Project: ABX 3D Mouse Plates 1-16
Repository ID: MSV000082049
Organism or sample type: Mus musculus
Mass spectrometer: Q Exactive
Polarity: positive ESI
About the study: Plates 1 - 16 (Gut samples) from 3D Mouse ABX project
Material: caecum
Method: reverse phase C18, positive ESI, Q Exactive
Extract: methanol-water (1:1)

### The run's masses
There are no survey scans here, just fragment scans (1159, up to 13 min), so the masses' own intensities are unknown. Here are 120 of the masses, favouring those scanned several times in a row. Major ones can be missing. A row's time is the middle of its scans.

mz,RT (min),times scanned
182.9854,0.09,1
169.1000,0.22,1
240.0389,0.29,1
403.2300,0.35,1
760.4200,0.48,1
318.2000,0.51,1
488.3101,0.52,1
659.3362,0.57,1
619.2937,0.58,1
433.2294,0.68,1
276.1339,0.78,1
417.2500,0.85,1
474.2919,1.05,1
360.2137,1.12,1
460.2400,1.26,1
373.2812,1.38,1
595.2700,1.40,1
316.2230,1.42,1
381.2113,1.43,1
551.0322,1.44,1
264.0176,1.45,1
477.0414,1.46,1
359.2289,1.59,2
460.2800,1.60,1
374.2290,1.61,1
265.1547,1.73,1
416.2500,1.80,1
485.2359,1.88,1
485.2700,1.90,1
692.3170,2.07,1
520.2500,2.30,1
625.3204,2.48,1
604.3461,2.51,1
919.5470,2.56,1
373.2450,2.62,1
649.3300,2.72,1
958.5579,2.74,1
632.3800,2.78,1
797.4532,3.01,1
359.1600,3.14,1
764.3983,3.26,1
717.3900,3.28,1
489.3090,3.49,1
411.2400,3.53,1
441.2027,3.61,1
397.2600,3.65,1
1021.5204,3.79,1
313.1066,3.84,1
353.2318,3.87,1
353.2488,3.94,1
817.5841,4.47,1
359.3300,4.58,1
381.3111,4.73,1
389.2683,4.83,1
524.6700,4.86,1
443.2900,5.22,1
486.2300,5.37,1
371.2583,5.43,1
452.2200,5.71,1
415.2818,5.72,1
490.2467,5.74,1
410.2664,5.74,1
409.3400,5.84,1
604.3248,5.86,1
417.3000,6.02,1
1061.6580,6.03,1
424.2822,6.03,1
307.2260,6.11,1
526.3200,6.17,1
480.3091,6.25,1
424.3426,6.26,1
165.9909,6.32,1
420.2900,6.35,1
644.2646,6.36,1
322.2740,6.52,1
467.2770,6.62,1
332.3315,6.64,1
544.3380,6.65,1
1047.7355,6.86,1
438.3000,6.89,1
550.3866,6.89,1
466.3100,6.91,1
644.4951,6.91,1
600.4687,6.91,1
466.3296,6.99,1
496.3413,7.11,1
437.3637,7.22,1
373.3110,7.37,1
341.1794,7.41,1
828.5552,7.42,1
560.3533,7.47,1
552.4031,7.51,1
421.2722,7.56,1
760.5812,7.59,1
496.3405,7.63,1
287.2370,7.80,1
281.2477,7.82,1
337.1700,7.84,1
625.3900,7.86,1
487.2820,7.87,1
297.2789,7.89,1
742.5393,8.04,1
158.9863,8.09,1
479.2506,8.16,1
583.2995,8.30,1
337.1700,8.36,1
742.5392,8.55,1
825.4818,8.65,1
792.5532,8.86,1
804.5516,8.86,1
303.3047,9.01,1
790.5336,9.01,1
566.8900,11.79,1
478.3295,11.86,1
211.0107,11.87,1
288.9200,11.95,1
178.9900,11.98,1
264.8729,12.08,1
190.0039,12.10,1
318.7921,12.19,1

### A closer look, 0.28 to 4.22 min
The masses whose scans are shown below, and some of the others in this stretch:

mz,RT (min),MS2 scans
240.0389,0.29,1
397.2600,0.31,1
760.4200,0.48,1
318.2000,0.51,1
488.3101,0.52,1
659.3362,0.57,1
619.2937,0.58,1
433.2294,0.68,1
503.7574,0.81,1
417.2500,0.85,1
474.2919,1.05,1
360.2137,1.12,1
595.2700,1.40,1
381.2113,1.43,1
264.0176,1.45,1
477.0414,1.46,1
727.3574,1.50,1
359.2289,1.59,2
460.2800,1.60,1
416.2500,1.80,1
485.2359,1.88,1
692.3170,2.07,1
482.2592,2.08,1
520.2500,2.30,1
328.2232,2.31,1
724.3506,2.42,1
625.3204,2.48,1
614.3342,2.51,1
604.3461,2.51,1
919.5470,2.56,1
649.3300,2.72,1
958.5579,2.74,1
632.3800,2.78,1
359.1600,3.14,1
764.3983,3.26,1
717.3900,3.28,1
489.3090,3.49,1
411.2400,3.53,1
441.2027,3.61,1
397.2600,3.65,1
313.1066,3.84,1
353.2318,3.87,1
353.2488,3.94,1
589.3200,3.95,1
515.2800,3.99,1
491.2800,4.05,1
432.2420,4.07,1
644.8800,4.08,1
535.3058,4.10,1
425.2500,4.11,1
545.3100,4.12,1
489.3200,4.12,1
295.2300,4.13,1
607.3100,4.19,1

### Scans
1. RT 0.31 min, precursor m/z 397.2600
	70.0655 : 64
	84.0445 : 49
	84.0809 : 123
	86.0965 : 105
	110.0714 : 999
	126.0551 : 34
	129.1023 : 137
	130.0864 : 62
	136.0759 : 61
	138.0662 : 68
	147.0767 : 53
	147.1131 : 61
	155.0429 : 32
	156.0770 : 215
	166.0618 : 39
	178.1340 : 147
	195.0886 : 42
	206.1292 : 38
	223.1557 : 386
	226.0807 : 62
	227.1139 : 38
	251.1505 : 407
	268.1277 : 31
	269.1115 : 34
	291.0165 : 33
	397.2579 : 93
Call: Ranked ion formulas (unconfirmed): C23H33N4O2+ 0.33. Fragments with one fitting formula: 156.0770 C6H10N3O2+, 147.1131 C6H15N2O2+, 147.0767 C5H11N2O3+, 138.0662 C6H8N3O+, 136.0759 C8H10NO+, 130.0864 C6H12NO2+, 110.0714 C5H8N3+, 86.0965 C5H12N+, 84.0809 C5H10N+, 70.0655 C4H8N+.

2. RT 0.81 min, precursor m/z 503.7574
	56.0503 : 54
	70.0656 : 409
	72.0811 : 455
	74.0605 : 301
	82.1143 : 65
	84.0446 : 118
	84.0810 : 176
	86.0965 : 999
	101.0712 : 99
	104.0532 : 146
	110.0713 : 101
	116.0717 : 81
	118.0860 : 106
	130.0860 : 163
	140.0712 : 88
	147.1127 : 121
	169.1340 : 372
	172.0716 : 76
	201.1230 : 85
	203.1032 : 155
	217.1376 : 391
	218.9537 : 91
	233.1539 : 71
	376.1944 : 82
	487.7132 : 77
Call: Fragments with one fitting formula: 172.0716 C6H10N3O3+, 169.1340 C9H17N2O+, 147.1127 C6H15N2O2+, 140.0712 C7H10NO2+, 118.0860 C5H12NO2+, 110.0713 C5H8N3+, 101.0712 C4H9N2O+, 86.0965 C5H12N+, 84.0810 C5H10N+, 84.0446 C4H6NO+, 74.0605 C3H8NO+, 72.0811 C4H10N+, 70.0656 C4H8N+, 56.0503 C3H6N+.

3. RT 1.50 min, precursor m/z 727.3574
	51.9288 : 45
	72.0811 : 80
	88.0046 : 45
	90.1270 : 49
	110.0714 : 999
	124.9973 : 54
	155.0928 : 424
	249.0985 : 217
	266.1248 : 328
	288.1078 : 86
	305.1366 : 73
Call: The ion is C30H51N10O9S+.
Peak assignments:
155.0928 C6H11N4O+
110.0714 C5H8N3+
72.0811 C4H10N+

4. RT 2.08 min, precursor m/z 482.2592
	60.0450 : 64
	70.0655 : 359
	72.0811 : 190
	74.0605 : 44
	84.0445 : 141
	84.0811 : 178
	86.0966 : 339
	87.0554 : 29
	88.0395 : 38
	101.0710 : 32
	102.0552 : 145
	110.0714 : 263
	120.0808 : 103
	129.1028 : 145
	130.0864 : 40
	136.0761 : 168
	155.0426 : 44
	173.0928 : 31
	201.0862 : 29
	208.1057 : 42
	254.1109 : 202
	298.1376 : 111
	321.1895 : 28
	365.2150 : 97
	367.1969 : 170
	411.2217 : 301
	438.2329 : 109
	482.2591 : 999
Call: C20H37N5NaO7+; most likely C20H37N5O7 as [M+Na]+. No structure assigned. Another ion of the same compound would help confirm this.
Peak assignments:
482.2591 precursor
438.2329 C18H33N5NaO6+ (C2H4O lost)
411.2217 C17H32N4NaO6+ (C3H5NO lost)
365.2150 C16H30N4NaO4+ (C4H7NO3 lost)
321.1895 C14H26N4NaO3+ (C6H11NO4 lost)
208.1057 C8H15N3NaO2+
173.0928 C7H13N2O3+
155.0426 C4H8N2NaO3+
136.0761 C8H10NO+
130.0864 C6H12NO2+
129.1028 C6H13N2O+
120.0808 C8H10N+
110.0714 C5H8N3+
102.0552 C4H8NO2+
101.0710 C4H9N2O+
88.0395 C3H6NO2+
87.0554 C3H7N2O+
86.0966 C5H12N+
84.0811 C5H10N+
84.0445 C4H6NO+
74.0605 C3H8NO+
72.0811 C4H10N+
70.0655 C4H8N+
60.0450 C2H6NO+

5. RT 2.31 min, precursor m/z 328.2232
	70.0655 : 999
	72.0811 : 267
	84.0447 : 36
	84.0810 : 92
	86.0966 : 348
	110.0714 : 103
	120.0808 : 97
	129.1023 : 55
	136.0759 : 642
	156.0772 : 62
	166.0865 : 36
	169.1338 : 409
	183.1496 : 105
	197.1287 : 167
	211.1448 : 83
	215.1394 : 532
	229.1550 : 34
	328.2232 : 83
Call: Level 3: related to the [M+H]+ ion of diprotin A, CCC(C)C(N)C(=O)N1CCCC1C(=O)NC(C(=O)O)C(C)CC, with -CH2 (-14.0157 Da). So [M+H]+ of C16H29N3O4. Treat the relationship as a lead only.
Peak assignments:
328.2232 precursor
229.1550 C11H21N2O3+ (C5H9NO lost)
215.1394 C10H19N2O3+ (C6H11NO lost)
211.1448 C11H19N2O2+ (C5H11NO2 lost)
197.1287 C10H17N2O2+ (C6H13NO2 lost)
183.1496 C10H19N2O+ (C6H11NO3 lost)
169.1338 C9H17N2O+ (C7H13NO3 lost)
129.1023 C6H13N2O+ (C10H17NO3 lost)
86.0966 C5H12N+
84.0810 C5H10N+
84.0447 C4H6NO+
72.0811 C4H10N+
70.0655 C4H8N+

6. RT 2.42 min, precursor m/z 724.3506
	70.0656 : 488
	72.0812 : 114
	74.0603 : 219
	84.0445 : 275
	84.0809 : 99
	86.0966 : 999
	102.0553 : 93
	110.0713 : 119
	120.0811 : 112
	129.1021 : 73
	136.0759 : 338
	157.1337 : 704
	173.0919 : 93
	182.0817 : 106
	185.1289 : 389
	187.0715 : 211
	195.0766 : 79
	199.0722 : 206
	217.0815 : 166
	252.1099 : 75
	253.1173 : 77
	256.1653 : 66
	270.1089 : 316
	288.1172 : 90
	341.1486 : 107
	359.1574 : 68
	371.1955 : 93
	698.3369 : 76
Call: Tentative composition C32H50N7O12+. Another ion of the same compound would help confirm this.
Peak assignments:
698.3369 C30H48N7O12+ (C2H2 lost)
359.1574 C14H23N4O7+
256.1653 C12H22N3O3+
252.1099 C10H14N5O3+
217.0815 C8H13N2O5+
195.0766 C9H11N2O3+
187.0715 C7H11N2O4+
185.1289 C9H17N2O2+
182.0817 C9H12NO3+
173.0919 C7H13N2O3+
157.1337 C8H17N2O+
136.0759 C8H10NO+
129.1021 C6H13N2O+
120.0811 C8H10N+
110.0713 C5H8N3+
102.0553 C4H8NO2+
86.0966 C5H12N+
84.0809 C5H10N+
84.0445 C4H6NO+
74.0603 C3H8NO+
72.0812 C4H10N+
70.0656 C4H8N+

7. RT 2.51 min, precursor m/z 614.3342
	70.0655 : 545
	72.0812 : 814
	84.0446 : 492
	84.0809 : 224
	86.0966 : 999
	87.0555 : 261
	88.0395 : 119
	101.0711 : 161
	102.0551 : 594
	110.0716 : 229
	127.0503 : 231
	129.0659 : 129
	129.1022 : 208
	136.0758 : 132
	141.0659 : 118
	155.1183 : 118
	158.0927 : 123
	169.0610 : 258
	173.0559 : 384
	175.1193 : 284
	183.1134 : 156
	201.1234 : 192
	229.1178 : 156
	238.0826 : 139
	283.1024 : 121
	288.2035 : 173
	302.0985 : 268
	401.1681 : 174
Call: Fragments with one fitting formula: 173.0559 C6H9N2O4+, 169.0610 C7H9N2O3+, 158.0927 C6H12N3O2+, 155.1183 C8H15N2O+, 141.0659 C6H9N2O2+, 136.0758 C8H10NO+, 129.0659 C5H9N2O2+, 127.0503 C5H7N2O2+, 102.0551 C4H8NO2+, 101.0711 C4H9N2O+, 88.0395 C3H6NO2+, 87.0555 C3H7N2O+, 86.0966 C5H12N+, 84.0809 C5H10N+, 84.0446 C4H6NO+, 72.0812 C4H10N+, 70.0655 C4H8N+.

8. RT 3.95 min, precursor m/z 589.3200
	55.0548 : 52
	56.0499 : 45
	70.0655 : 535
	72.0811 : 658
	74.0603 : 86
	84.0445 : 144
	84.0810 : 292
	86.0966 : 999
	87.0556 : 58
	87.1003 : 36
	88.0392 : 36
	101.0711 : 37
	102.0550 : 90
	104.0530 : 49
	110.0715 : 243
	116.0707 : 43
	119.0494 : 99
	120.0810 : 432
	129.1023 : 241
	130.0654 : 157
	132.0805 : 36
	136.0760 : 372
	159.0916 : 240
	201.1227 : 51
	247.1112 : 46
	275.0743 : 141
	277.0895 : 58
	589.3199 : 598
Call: Ranked ion formulas (unconfirmed): C25H45N6O10+ 0.19. Fragments with one fitting formula: 159.0916 C10H11N2+, 136.0760 C8H10NO+, 130.0654 C9H8N+, 129.1023 C6H13N2O+, 120.0810 C8H10N+, 110.0715 C5H8N3+, 102.0550 C4H8NO2+, 87.0556 C3H7N2O+, 86.0966 C5H12N+, 84.0810 C5H10N+, 84.0445 C4H6NO+, 74.0603 C3H8NO+, 72.0811 C4H10N+, 70.0655 C4H8N+, 55.0548 C4H7+.

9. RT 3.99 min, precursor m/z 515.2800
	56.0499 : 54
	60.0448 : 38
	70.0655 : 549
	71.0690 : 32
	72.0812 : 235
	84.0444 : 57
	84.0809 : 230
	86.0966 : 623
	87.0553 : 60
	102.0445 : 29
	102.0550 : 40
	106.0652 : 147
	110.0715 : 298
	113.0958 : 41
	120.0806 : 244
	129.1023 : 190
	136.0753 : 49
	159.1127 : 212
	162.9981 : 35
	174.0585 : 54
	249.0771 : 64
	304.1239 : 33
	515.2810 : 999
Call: Fragments with one fitting formula: 120.0806 C8H10N+, 110.0715 C5H8N3+, 106.0652 C7H8N+, 102.0550 C4H8NO2+, 87.0553 C3H7N2O+, 86.0966 C5H12N+, 84.0809 C5H10N+, 84.0444 C4H6NO+, 72.0812 C4H10N+, 70.0655 C4H8N+, 60.0448 C2H6NO+, 56.0499 C3H6N+.

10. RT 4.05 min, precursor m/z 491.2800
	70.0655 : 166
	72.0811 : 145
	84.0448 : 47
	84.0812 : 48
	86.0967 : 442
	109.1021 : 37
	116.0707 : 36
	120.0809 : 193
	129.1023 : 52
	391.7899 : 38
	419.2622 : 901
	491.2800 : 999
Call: Ranked ion formulas (unconfirmed): C32H35N4O+ 0.09. Fragments with one fitting formula: 129.1023 C6H13N2O+, 120.0809 C8H10N+, 86.0967 C5H12N+, 84.0812 C5H10N+, 84.0448 C4H6NO+, 72.0811 C4H10N+, 70.0655 C4H8N+.

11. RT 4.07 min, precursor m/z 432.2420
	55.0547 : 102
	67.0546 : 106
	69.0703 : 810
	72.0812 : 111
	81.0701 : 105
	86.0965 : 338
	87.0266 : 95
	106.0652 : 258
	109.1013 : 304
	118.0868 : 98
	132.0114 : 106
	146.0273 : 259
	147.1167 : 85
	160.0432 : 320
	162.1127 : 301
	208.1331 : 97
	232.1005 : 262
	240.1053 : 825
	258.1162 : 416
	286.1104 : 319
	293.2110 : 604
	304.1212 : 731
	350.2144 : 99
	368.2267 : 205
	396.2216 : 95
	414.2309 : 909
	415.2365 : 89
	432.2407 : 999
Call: C21H38NO6S+; most likely C21H37NO6S as [M+H]+. No structure assigned.
Peak assignments:
432.2407 precursor
414.2309 C21H36NO5S+ (H2O lost)
396.2216 C21H34NO4S+ (2 H2O lost)
368.2267 C20H34NO3S+ (CH2O2 + H2O lost)
350.2144 C20H32NO2S+
304.1212 C13H22NO5S+ (C8H16O lost)
293.2110 C18H29O3+ (C3H9NO3S lost)
286.1104 C13H20NO4S+ (C8H18O2 lost)
258.1162 C12H20NO3S+ (C9H18O3 lost)
240.1053 C12H18NO2S+ (C9H20O4 lost)
232.1005 C10H18NO3S+
208.1331 C12H18NO2+
162.1127 C7H16NO3+
160.0432 C6H10NO2S+
147.1167 C11H15+
146.0273 C5H8NO2S+
132.0114 C4H6NO2S+
118.0868 C5H12NO2+
109.1013 C8H13+
106.0652 C7H8N+
87.0266 C4H7S+
86.0965 C5H12N+
81.0701 C6H9+
72.0812 C4H10N+
69.0703 C5H9+
67.0546 C5H7+
55.0547 C4H7+

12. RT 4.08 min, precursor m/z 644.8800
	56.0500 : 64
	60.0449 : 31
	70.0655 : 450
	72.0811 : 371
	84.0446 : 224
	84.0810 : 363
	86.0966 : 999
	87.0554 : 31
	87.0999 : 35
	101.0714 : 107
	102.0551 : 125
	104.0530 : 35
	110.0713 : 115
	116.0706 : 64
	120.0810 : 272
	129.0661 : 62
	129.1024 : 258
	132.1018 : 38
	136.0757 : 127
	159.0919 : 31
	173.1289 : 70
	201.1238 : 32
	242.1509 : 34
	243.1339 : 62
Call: Fragments with one fitting formula: 173.1289 C8H17N2O2+, 129.1024 C6H13N2O+, 129.0661 C5H9N2O2+, 120.0810 C8H10N+, 116.0706 C5H10NO2+, 110.0713 C5H8N3+, 102.0551 C4H8NO2+, 101.0714 C4H9N2O+, 86.0966 C5H12N+, 84.0810 C5H10N+, 84.0446 C4H6NO+, 72.0811 C4H10N+, 70.0655 C4H8N+, 56.0500 C3H6N+.

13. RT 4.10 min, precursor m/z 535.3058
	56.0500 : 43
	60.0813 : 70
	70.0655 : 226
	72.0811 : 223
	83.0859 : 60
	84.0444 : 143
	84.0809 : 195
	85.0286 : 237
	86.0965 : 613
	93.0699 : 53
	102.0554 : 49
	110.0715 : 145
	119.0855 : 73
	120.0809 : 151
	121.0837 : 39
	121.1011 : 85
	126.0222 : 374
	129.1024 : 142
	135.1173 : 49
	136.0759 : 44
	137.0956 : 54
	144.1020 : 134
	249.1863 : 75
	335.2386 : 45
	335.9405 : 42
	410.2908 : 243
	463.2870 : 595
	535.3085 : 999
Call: Fragments with one fitting formula: 144.1020 C7H14NO2+, 136.0759 C8H10NO+, 135.1173 C10H15+, 129.1024 C6H13N2O+, 121.1011 C9H13+, 120.0809 C8H10N+, 119.0855 C9H11+, 110.0715 C5H8N3+, 102.0554 C4H8NO2+, 93.0699 C7H9+, 86.0965 C5H12N+, 85.0286 C4H5O2+, 84.0809 C5H10N+, 84.0444 C4H6NO+, 83.0859 C6H11+, 72.0811 C4H10N+, 70.0655 C4H8N+, 60.0813 C3H10N+, 56.0500 C3H6N+.

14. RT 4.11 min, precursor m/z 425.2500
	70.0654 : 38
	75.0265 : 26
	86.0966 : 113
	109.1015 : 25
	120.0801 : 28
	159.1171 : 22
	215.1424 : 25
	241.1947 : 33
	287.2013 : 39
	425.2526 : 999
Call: Fragments with one fitting formula: 159.1171 C12H15+, 109.1015 C8H13+, 86.0966 C5H12N+, 70.0654 C4H8N+.

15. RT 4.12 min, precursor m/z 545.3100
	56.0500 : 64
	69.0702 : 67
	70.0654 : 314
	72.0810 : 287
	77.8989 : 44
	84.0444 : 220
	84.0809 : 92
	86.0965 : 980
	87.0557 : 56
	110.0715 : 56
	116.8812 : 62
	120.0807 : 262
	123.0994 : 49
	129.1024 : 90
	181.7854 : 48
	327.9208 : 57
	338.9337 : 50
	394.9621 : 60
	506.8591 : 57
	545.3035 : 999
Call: Fragments with one fitting formula: 129.1024 C6H13N2O+, 120.0807 C8H10N+, 110.0715 C5H8N3+, 87.0557 C3H7N2O+, 86.0965 C5H12N+, 84.0809 C5H10N+, 84.0444 C4H6NO+, 72.0810 C4H10N+, 70.0654 C4H8N+, 69.0702 C5H9+, 56.0500 C3H6N+.

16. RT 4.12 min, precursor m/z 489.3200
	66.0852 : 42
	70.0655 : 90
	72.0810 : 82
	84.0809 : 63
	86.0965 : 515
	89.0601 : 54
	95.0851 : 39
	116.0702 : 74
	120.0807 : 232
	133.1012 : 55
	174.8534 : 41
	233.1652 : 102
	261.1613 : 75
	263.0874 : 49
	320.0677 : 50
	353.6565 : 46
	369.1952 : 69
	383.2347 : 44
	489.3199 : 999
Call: Fragments with one fitting formula: 133.1012 C10H13+, 120.0807 C8H10N+, 116.0702 C5H10NO2+, 95.0851 C7H11+, 89.0601 C4H9O2+, 86.0965 C5H12N+, 84.0809 C5H10N+, 72.0810 C4H10N+, 70.0655 C4H8N+.

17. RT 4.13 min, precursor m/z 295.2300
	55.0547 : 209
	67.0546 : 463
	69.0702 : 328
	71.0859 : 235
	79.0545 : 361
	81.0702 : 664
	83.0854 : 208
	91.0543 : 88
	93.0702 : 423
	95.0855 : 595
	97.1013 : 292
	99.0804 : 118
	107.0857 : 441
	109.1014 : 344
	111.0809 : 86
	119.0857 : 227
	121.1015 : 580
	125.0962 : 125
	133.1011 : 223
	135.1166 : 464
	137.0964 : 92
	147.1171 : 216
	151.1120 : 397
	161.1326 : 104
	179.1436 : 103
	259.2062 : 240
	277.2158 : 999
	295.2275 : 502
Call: Fragments with one fitting formula: 95.0855 C7H11+, 93.0702 C7H9+, 91.0543 C7H7+, 83.0854 C6H11+, 81.0702 C6H9+, 79.0545 C6H7+, 71.0859 C5H11+, 69.0702 C5H9+, 67.0546 C5H7+, 55.0547 C4H7+.

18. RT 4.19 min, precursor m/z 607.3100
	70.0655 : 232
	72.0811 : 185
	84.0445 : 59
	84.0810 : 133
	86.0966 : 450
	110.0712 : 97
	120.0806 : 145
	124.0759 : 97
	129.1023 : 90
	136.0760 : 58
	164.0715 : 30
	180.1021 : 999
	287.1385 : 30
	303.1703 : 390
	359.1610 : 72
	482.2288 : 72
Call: C33H43N4O7+; most likely C33H42N4O7 as [M+H]+. No structure assigned. This scan alone may not settle the call.
Peak assignments:
482.2288 C26H32N3O6+ (C7H11NO lost)
359.1610 C19H23N2O5+
303.1703 C17H23N2O3+
180.1021 C10H14NO2+
136.0760 C8H10NO+
129.1023 C6H13N2O+
124.0759 C7H10NO+
120.0806 C8H10N+
110.0712 C5H8N3+
86.0966 C5H12N+
84.0810 C5H10N+
84.0445 C4H6NO+
72.0811 C4H10N+
70.0655 C4H8N+

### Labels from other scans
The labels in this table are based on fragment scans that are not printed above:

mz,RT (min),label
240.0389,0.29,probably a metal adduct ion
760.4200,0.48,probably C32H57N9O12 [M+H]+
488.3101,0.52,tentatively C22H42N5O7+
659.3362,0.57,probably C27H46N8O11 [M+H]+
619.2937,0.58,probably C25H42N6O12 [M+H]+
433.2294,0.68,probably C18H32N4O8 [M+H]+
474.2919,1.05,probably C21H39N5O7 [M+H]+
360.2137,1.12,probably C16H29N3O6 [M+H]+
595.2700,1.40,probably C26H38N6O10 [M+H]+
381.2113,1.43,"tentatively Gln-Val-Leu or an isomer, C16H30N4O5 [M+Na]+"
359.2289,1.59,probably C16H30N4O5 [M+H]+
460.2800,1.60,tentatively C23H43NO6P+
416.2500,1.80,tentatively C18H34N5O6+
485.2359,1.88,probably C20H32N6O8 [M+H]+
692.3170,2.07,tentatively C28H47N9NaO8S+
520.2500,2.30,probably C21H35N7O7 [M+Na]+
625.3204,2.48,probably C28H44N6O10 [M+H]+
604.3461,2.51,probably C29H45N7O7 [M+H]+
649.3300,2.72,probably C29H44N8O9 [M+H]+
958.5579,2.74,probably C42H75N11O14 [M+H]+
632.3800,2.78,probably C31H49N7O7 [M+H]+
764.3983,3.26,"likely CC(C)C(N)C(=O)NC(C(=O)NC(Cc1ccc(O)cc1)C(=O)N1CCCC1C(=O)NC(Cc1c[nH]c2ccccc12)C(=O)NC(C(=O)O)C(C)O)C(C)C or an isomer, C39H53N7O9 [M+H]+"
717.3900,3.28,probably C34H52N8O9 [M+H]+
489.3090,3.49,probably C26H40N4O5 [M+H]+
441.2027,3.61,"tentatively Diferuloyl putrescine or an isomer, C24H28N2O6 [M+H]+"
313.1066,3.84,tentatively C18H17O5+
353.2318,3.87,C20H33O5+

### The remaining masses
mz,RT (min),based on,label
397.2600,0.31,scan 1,unknown
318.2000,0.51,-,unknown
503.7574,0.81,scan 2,unknown
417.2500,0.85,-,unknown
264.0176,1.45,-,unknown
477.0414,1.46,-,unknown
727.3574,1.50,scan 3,C30H51N10O9S+
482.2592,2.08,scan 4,probably C20H37N5O7 [M+Na]+
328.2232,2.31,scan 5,probably C16H29N3O4 [M+H]+
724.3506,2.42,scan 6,tentatively C32H50N7O12+
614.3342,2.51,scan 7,unknown
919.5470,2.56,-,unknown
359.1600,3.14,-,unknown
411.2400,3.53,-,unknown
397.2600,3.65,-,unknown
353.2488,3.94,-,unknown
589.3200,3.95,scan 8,unknown
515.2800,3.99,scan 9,unknown
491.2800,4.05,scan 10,unknown
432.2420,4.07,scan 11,probably C21H37NO6S [M+H]+
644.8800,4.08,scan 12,unknown
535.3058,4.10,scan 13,unknown
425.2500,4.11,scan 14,unknown
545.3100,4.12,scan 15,unknown
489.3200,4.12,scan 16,unknown
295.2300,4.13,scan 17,unknown
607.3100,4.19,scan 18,probably C33H42N4O7 [M+H]+